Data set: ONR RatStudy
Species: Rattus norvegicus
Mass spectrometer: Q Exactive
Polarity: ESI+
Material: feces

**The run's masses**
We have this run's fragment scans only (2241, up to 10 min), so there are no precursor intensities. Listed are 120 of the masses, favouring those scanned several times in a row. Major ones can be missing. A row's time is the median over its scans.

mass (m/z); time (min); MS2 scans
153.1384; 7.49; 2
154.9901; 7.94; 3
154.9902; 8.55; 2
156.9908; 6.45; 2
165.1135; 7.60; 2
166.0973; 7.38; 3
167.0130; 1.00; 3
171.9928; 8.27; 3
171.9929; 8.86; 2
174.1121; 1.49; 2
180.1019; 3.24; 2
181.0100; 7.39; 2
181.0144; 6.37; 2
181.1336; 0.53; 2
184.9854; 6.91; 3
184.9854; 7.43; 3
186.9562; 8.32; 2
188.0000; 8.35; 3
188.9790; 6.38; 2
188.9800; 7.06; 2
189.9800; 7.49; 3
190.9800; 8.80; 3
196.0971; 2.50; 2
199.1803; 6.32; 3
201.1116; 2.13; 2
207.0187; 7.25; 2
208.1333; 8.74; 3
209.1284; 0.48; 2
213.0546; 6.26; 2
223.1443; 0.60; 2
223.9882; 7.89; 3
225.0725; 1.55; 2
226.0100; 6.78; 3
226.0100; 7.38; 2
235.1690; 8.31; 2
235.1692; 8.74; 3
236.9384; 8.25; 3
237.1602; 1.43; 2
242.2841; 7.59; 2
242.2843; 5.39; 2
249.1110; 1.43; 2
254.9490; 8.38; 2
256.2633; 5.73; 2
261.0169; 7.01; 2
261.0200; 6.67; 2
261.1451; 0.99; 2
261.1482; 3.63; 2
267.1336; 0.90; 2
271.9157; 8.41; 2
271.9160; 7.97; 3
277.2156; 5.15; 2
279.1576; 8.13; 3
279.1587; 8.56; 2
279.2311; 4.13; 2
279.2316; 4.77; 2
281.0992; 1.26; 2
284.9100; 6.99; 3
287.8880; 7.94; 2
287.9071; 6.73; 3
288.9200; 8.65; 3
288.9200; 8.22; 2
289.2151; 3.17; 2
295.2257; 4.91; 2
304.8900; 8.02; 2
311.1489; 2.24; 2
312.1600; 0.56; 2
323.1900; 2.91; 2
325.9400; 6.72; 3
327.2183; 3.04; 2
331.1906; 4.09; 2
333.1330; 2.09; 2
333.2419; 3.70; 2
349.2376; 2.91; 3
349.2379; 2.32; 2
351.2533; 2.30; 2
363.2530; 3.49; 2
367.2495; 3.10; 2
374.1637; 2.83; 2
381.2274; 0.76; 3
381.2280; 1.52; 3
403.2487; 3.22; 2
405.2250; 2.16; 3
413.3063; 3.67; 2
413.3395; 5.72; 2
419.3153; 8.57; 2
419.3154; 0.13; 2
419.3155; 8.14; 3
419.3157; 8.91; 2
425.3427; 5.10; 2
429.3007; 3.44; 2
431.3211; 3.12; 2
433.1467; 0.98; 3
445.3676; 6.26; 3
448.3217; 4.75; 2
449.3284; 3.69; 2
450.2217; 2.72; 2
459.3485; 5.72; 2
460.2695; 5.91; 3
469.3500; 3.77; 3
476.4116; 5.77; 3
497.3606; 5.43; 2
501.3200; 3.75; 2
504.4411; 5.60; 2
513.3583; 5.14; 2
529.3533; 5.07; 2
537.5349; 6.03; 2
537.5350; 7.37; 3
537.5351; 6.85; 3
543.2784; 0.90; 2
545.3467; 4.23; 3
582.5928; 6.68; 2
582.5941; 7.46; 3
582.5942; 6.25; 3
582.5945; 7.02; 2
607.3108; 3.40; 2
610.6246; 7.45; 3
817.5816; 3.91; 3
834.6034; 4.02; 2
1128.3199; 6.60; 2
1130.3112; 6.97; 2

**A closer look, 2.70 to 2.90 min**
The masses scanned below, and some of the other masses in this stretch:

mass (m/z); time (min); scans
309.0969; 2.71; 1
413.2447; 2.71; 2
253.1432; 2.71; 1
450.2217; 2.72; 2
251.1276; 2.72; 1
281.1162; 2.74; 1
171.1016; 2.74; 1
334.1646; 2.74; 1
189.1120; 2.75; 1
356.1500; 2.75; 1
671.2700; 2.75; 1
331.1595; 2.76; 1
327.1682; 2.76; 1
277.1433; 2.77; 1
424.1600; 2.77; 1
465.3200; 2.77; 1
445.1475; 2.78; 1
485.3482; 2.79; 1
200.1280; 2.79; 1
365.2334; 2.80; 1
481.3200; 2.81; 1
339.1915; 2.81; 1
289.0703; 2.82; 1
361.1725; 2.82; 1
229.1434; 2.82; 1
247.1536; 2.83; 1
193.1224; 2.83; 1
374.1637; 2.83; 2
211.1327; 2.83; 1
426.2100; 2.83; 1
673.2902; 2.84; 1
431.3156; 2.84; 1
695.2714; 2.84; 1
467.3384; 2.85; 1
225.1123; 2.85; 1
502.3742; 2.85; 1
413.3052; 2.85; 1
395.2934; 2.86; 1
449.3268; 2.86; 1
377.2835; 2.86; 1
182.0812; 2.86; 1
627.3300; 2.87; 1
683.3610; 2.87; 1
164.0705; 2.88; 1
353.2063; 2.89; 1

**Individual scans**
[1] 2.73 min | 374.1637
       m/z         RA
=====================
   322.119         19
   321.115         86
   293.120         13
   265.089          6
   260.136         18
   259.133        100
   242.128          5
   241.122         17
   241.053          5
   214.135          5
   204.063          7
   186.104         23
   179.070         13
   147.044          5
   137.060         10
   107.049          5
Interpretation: Ion C17H28NO6S+, likely [M+NH4]+ of C17H24O6S; structure open. (p = 0.93).
Annotated peaks:
321.115 = C17H21O4S+ (2 H2O + NH3 lost)
293.120 = C16H21O3S+
265.089 = C14H17O3S+
259.133 = C16H19O3+
241.122 = C16H17O2+
241.053 = C11H13O4S+
186.104 = C13H14O+•
179.070 = C10H11O3+
147.044 = C9H7O2+
137.060 = C8H9O2+
107.049 = C7H7O+

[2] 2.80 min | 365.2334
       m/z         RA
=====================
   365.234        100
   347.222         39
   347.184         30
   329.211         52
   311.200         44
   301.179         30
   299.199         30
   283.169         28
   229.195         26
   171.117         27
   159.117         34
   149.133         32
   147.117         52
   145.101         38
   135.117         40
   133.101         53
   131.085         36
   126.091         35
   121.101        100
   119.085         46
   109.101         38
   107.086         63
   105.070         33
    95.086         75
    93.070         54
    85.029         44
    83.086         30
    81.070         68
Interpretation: Ion C21H33O5+, likely [M+H]+ of C21H32O5; structure open. (p = 0.71).
Candidates for C21H32O5 [M+H]+, with the chance of each:
Tetrahydrocortisone, CC12CCC(O)CC1CCC1C2C(=O)CC2(C)C1CCC2(O)C(=O)CO 0.35
Tetrahydroaldosterone, CC12CCC(O)CC1CCC1C2C2CC3(C(O)O2)C(C(=O)CO)CCC13 0.06
other 0.59
Annotated peaks:
365.234 = C21H33O5+ (precursor)
347.222 = C21H31O4+ (H2O lost)
329.211 = C21H29O3+ (2 H2O lost)
311.200 = C21H27O2+ (3 H2O lost)
301.179 = C19H25O3+
299.199 = C20H27O2+
283.169 = C19H23O2+
229.195 = C17H25+
171.117 = C13H15+
159.117 = C12H15+
149.133 = C11H17+
147.117 = C11H15+
145.101 = C11H13+
135.117 = C10H15+
133.101 = C10H13+
131.085 = C10H11+
119.085 = C9H11+
109.101 = C8H13+
107.086 = C8H11+
105.070 = C8H9+
95.086 = C7H11+
93.070 = C7H9+
85.029 = C4H5O2+
83.086 = C6H11+
81.070 = C6H9+

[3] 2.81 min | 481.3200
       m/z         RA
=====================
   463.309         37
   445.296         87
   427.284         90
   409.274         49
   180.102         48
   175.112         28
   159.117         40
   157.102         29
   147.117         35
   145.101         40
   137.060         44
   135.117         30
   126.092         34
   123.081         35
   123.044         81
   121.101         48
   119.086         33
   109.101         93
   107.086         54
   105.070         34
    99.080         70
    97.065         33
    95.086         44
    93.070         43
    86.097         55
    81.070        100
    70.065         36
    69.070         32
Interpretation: Precursor loses H2O to 463.309. Low-mass fragments fit 159.117 C12H15+, 157.102 C12H13+, 147.117 C11H15+, 145.101 C11H13+, 135.117 C10H15+, 126.092 C7H12NO+, 119.086 C9H11+, 109.101 C8H13+, 107.086 C8H11+, 105.070 C8H9+, 95.086 C7H11+, 93.070 C7H9+, 86.097 C5H12N+, 81.070 C6H9+, 70.065 C4H8N+, 69.070 C5H9+. Often a marker: 86.097 (leucine or isoleucine immonium), 70.065 (proline immonium); isomers are possible. Formula: undetermined. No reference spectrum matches.

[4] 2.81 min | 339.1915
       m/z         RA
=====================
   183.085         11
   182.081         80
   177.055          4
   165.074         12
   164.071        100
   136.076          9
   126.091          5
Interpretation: Tentative composition C20H28NaO3+. This ion alone may not settle the call. Much of the strong signal is not assigned to this ion.

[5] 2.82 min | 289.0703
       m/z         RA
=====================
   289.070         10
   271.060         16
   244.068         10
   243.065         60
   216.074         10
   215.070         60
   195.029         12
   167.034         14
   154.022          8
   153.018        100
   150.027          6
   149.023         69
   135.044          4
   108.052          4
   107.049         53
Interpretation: Neutral formula C15H12O6 ([M+H]+); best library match Dihydrokaempferol, SMILES O=C1c2c(O)cc(O)cc2OC(c2ccc(O)cc2)C1O.
Annotated peaks:
289.070 = C15H13O6+ (precursor)
271.060 = C15H11O5+ (H2O lost)
243.065 = C14H11O4+ (CH2O2 lost)
215.070 = C13H11O3+ (C2H2O3 lost)
195.029 = C9H7O5+ (*C1Oc2cc(O)cc(O)c2C(=O)C1O)
167.034 = C8H7O4+
153.018 = C7H5O4+
149.023 = C8H5O3+
135.044 = C8H7O2+
107.049 = C7H7O+

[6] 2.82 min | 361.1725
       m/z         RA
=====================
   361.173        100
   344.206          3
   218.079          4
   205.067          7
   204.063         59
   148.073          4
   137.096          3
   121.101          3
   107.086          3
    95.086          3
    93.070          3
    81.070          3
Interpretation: Low-mass fragments fit 95.086 C7H11+, 81.070 C6H9+. Formula: undetermined. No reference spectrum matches.

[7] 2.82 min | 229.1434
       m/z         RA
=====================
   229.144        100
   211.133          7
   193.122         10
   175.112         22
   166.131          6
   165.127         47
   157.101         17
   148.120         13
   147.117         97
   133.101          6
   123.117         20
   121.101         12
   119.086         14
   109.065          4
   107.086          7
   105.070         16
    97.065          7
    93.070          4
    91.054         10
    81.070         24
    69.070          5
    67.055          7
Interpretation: Tentative: FA 12:2;O2 (C12H20O4, [M+H]+). The places of the oxygens and of any double bond are not determined.
Annotated peaks:
229.144 = C12H21O4+ (precursor)
193.122 = C12H17O2+ (2 H2O lost)
175.112 = C12H15O+ (3 H2O lost)
165.127 = C11H17O+ (CH2O2 + H2O lost)
157.101 = C12H13+
147.117 = C11H15+
133.101 = C10H13+
123.117 = C9H15+
119.086 = C9H11+
109.065 = C7H9O+
107.086 = C8H11+
105.070 = C8H9+
97.065 = C6H9O+
93.070 = C7H9+
91.054 = C7H7+
81.070 = C6H9+
69.070 = C5H9+
67.055 = C5H7+

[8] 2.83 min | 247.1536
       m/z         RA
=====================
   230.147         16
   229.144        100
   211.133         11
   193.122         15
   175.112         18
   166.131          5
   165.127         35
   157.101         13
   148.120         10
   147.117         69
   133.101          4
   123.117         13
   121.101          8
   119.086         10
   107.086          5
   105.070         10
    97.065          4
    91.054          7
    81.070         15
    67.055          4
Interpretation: Ion C12H23O5+, likely [M+H]+ of C12H22O5; structure open. (p = 0.99).
Candidates for C12H22O5 [M+H]+, with the chance of each:
3-hydroxydodecanedioic acid, O=C(O)CCCCCCCCC(O)CC(=O)O 0.43
6-hydroxydodecanedioic acid, O=C(O)CCCCCC(O)CCCCC(=O)O 0.08
5-hydroxydodecanedioic acid, O=C(O)CCCCCCC(O)CCCC(=O)O 0.05
other 0.44
Annotated peaks:
229.144 = C12H21O4+ (H2O lost)
211.133 = C12H19O3+ (2 H2O lost)
193.122 = C12H17O2+ (3 H2O lost)
175.112 = C12H15O+
165.127 = C11H17O+
157.101 = C12H13+
147.117 = C11H15+
133.101 = C10H13+
123.117 = C9H15+
119.086 = C9H11+
107.086 = C8H11+
105.070 = C8H9+
97.065 = C6H9O+
91.054 = C7H7+
81.070 = C6H9+
67.055 = C5H7+

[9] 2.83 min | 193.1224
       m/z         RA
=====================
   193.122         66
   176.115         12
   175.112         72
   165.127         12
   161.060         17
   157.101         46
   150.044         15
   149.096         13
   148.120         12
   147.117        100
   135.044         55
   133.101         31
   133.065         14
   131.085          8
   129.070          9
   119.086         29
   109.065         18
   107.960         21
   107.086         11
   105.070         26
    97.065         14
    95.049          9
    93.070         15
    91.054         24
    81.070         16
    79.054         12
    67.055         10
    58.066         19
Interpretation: Elutes with scan 7, and the two masses fit one molecule, C12H20O4, as [M+H]+ there and [M+H-2H2O]+ here. That would make the ion C12H17O2+.
Annotated peaks:
193.122 = C12H17O2+ (precursor)
175.112 = C12H15O+ (H2O lost)
165.127 = C11H17O+ (CO lost)
157.101 = C12H13+ (2 H2O lost)
149.096 = C10H13O+ (C2H4O lost)
147.117 = C11H15+ (CH2O2 lost)
135.044 = C8H7O2+ (C4H10 lost)
133.101 = C10H13+ (C2H4O2 lost)
133.065 = C9H9O+ (C3H8O lost)
131.085 = C10H11+ (C2H6O2 lost)
129.070 = C10H9+
119.086 = C9H11+ (C3H6O2 lost)
109.065 = C7H9O+ (C5H8O lost)
107.086 = C8H11+ (C4H6O2 lost)
105.070 = C8H9+ (C4H8O2 lost)
97.065 = C6H9O+ (C6H8O lost)
95.049 = C6H7O+ (C6H10O lost)
93.070 = C7H9+
91.054 = C7H7+
81.070 = C6H9+
79.054 = C6H7+
67.055 = C5H7+

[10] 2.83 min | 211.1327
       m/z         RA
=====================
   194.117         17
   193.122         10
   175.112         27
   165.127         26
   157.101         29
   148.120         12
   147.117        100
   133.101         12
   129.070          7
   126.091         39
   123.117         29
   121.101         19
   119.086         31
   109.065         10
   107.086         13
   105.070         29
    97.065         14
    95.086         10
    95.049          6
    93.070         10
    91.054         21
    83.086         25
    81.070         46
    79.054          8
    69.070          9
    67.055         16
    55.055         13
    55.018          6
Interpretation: Appears at about the same time as scan 7, and the two masses fit one molecule, C12H20O4, as [M+H]+ there and [M+H-H2O]+ here. So this ion is probably C12H19O3+.
Annotated peaks:
193.122 = C12H17O2+ (H2O lost)
175.112 = C12H15O+ (2 H2O lost)
165.127 = C11H17O+ (CH2O2 lost)
157.101 = C12H13+ (3 H2O lost)
147.117 = C11H15+ (CH2O2 + H2O lost)
133.101 = C10H13+ (C2H6O3 lost)
129.070 = C10H9+
123.117 = C9H15+ (C3H4O3 lost)
119.086 = C9H11+ (C3H8O3 lost)
109.065 = C7H9O+
107.086 = C8H11+
105.070 = C8H9+
97.065 = C6H9O+
95.086 = C7H11+
95.049 = C6H7O+
93.070 = C7H9+
91.054 = C7H7+
83.086 = C6H11+
81.070 = C6H9+
79.054 = C6H7+
69.070 = C5H9+
67.055 = C5H7+
55.055 = C4H7+
55.018 = C3H3O+

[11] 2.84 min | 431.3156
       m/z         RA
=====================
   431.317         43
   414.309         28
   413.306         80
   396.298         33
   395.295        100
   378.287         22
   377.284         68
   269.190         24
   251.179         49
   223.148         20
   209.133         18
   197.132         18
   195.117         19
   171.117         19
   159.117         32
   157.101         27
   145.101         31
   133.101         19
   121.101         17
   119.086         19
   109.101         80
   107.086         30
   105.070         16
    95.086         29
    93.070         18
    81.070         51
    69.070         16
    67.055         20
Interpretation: The ion is C27H43O4+. (p = 1.00). Likely class: Steroids and steroid derivatives.
Annotated peaks:
431.317 = C27H43O4+ (precursor)
413.306 = C27H41O3+ (H2O lost)
395.295 = C27H39O2+ (2 H2O lost)
377.284 = C27H37O+ (3 H2O lost)
269.190 = C19H25O+
223.148 = C17H19+
209.133 = C16H17+
197.132 = C15H17+
195.117 = C15H15+
171.117 = C13H15+
159.117 = C12H15+
157.101 = C12H13+
145.101 = C11H13+
133.101 = C10H13+
119.086 = C9H11+
109.101 = C8H13+
107.086 = C8H11+
105.070 = C8H9+
95.086 = C7H11+
93.070 = C7H9+
81.070 = C6H9+
69.070 = C5H9+
67.055 = C5H7+

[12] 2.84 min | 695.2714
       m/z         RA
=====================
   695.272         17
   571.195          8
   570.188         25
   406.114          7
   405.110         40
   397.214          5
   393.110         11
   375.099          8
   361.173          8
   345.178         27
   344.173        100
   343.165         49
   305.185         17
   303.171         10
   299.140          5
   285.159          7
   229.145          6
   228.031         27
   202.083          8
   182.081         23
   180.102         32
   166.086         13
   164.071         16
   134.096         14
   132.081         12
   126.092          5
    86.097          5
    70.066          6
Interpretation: Low-mass fragments fit 134.096 C9H12N+, 132.081 C9H10N+, 126.092 C7H12NO+, 86.097 C5H12N+, 70.066 C4H8N+. Formula: undetermined. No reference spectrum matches.

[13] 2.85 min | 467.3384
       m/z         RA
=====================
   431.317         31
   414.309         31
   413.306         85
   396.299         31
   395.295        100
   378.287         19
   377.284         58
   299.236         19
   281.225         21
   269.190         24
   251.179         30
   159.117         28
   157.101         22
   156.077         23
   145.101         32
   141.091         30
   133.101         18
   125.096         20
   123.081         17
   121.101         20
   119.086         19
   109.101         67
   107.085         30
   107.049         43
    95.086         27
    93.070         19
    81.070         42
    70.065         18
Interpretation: Precursor loses 2 H2O to 431.317, 3 H2O to 413.306. Low-mass fragments fit 159.117 C12H15+, 157.101 C12H13+, 145.101 C11H13+, 133.101 C10H13+, 125.096 C8H13O+, 119.086 C9H11+, 109.101 C8H13+, 107.085 C8H11+, 95.086 C7H11+, 93.070 C7H9+, 81.070 C6H9+, 70.065 C4H8N+. Often a marker: 70.065 (proline immonium); isomers are possible. Formula: undetermined. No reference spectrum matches.

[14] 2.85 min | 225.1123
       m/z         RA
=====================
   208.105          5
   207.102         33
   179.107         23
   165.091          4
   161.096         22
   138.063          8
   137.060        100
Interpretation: Ion C12H17O4+, likely [M+H]+ of C12H16O4; structure open. (p = 0.94).
Annotated peaks:
207.102 = C12H15O3+ (H2O lost)
179.107 = C11H15O2+ (CH2O2 lost)
165.091 = C10H13O2+ (C2H4O2 lost)
161.096 = C11H13O+ (CH2O2 + H2O lost)
137.060 = C8H9O2+ (C4H8O2 lost)

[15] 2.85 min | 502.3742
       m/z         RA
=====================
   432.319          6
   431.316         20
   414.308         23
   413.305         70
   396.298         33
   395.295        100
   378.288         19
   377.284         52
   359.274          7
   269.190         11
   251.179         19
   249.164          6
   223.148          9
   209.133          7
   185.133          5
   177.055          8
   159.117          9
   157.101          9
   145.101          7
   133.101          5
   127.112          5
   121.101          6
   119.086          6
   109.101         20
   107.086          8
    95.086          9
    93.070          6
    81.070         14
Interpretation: Ion C27H52NO7+, likely [M+NH4]+ of C27H48O7; structure open.

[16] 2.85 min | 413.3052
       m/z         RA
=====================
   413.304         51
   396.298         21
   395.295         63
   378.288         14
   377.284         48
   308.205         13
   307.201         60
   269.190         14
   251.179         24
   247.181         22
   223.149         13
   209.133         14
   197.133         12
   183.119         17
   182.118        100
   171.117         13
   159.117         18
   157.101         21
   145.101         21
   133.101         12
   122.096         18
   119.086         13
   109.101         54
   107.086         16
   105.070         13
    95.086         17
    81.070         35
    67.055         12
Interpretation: Ion C27H41O3+, likely [M+H-2H2O]+ of C27H44O5; structure open. (p = 0.75).
Annotated peaks:
413.304 = C27H41O3+ (precursor)
395.295 = C27H39O2+ (H2O lost)
377.284 = C27H37O+ (2 H2O lost)
269.190 = C19H25O+
251.179 = C19H23+
223.149 = C17H19+
209.133 = C16H17+
197.133 = C15H17+
171.117 = C13H15+
159.117 = C12H15+
157.101 = C12H13+
145.101 = C11H13+
133.101 = C10H13+
119.086 = C9H11+
109.101 = C8H13+
107.086 = C8H11+
105.070 = C8H9+
95.086 = C7H11+
81.070 = C6H9+
67.055 = C5H7+

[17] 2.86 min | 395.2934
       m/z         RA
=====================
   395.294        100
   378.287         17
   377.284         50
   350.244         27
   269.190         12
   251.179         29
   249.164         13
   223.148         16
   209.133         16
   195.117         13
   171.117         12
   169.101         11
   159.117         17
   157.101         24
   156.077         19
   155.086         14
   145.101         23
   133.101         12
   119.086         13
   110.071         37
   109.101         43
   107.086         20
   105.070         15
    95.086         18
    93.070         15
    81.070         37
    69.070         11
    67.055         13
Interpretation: The ion is C27H39O2+. (p = 0.99).
Annotated peaks:
395.294 = C27H39O2+ (precursor)
377.284 = C27H37O+ (H2O lost)
269.190 = C19H25O+
251.179 = C19H23+
249.164 = C19H21+
223.148 = C17H19+
209.133 = C16H17+
195.117 = C15H15+
171.117 = C13H15+
169.101 = C13H13+
159.117 = C12H15+
157.101 = C12H13+
155.086 = C12H11+
145.101 = C11H13+
133.101 = C10H13+
119.086 = C9H11+
109.101 = C8H13+
107.086 = C8H11+
105.070 = C8H9+
95.086 = C7H11+
93.070 = C7H9+
81.070 = C6H9+
69.070 = C5H9+
67.055 = C5H7+

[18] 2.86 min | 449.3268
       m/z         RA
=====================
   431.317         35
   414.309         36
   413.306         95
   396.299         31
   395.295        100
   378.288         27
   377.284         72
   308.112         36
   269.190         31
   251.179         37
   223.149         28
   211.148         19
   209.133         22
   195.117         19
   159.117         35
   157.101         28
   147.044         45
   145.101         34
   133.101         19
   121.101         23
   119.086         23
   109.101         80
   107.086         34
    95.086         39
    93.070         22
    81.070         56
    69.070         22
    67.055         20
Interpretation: Elutes with scan 15, and together they fit one molecule, C27H48O7, as [M+NH4]+ there and [M+H-2H2O]+ here. So this ion is probably C27H45O5+.
Annotated peaks:
431.317 = C27H43O4+ (H2O lost)
413.306 = C27H41O3+ (2 H2O lost)
395.295 = C27H39O2+ (3 H2O lost)
377.284 = C27H37O+
223.149 = C17H19+
211.148 = C16H19+
209.133 = C16H17+
195.117 = C15H15+
159.117 = C12H15+
157.101 = C12H13+
147.044 = C9H7O2+
145.101 = C11H13+
133.101 = C10H13+
119.086 = C9H11+
109.101 = C8H13+
107.086 = C8H11+
95.086 = C7H11+
93.070 = C7H9+
81.070 = C6H9+
69.070 = C5H9+
67.055 = C5H7+

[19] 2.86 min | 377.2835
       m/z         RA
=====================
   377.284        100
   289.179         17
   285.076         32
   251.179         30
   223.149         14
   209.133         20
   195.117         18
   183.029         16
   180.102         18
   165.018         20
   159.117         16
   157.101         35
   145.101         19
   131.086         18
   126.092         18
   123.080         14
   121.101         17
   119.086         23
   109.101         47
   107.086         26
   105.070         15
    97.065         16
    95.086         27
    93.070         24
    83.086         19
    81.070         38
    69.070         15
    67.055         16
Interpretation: The ion is C27H37O+. This ion alone may not settle the call. (p = 0.91).
Annotated peaks:
377.284 = C27H37O+ (precursor)
251.179 = C19H23+
223.149 = C17H19+
209.133 = C16H17+
195.117 = C15H15+
159.117 = C12H15+
157.101 = C12H13+
145.101 = C11H13+
131.086 = C10H11+
123.080 = C8H11O+
119.086 = C9H11+
109.101 = C8H13+
107.086 = C8H11+
105.070 = C8H9+
97.065 = C6H9O+
95.086 = C7H11+
93.070 = C7H9+
83.086 = C6H11+
81.070 = C6H9+
69.070 = C5H9+
67.055 = C5H7+

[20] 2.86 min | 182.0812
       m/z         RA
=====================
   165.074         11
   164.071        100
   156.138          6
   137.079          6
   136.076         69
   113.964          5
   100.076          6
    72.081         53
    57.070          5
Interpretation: The ion is C9H12NO3+. (p = 0.99).
Annotated peaks:
164.071 = C9H10NO2+ (H2O lost)
136.076 = C8H10NO+ (CH2O2 lost)
100.076 = C5H10NO+ (C4H2O2 lost)
57.070 = C4H9+

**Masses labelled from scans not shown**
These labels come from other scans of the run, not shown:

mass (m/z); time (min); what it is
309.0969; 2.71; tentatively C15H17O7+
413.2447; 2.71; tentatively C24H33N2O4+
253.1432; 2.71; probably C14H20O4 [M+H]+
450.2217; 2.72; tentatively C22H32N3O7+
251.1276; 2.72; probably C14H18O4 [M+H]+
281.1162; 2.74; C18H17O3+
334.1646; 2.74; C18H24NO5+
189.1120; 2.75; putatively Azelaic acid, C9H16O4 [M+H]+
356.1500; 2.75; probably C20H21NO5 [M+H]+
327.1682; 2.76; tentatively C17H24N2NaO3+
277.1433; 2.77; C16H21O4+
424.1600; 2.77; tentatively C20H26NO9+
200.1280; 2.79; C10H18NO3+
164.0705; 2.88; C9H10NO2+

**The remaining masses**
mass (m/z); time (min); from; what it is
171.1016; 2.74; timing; probably [M+H-H2O]+ of the molecule that gives 189.1120 (putatively Azelaic acid)
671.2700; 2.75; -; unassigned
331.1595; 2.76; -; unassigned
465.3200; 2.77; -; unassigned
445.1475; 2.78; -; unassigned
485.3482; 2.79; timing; probably [M+H]+ of the molecule that gives 502.3742 (C27H48O7)
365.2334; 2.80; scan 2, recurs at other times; probably C21H32O5 [M+H]+ (perhaps background, or a peak's tail)
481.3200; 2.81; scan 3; unassigned
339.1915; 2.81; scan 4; tentatively C20H28NaO3+ (the spectrum may be mixed)
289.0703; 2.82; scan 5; putatively Dihydrokaempferol, C15H12O6 [M+H]+
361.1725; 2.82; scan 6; unassigned
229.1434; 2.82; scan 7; tentatively FA 12:2;O2 or an isomer, C12H20O4 [M+H]+
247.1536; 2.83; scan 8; probably C12H22O5 [M+H]+
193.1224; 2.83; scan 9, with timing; probably [M+H-2H2O]+ of the molecule that gives 229.1434 (tentatively FA 12:2;O2 or an isomer)
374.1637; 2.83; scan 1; probably C17H24O6S [M+NH4]+
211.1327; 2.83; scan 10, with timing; probably [M+H-H2O]+ of the molecule that gives 229.1434 (tentatively FA 12:2;O2 or an isomer)
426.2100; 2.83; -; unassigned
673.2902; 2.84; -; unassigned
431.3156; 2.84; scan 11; C27H43O4+
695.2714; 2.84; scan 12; unassigned
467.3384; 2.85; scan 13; unassigned
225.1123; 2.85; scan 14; probably C12H16O4 [M+H]+
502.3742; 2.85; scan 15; probably C27H48O7 [M+NH4]+
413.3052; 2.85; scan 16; probably C27H44O5 [M+H-2H2O]+
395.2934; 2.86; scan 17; C27H39O2+
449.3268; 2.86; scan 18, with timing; probably [M+H-2H2O]+ of the molecule that gives 502.3742 (C27H48O7)
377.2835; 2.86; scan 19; probably C27H37O+
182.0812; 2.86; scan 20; C9H12NO3+
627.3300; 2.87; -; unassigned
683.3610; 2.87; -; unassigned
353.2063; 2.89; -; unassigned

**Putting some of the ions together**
- At 2.75 min, 2 masses probably come from one molecule, putatively Azelaic acid (C9H16O4): 189.1120 [M+H]+ and 171.1016 [M+H-H2O]+.
- At 2.82 min, 3 masses probably come from one molecule, tentatively FA 12:2;O2 or an isomer (C12H20O4): 229.1434 [M+H]+, 211.1327 [M+H-H2O]+ and 193.1224 [M+H-2H2O]+.
- At 2.85 min, 3 masses probably come from one molecule, C27H48O7: 502.3742 [M+NH4]+, 485.3482 [M+H]+ and 449.3268 [M+H-2H2O]+.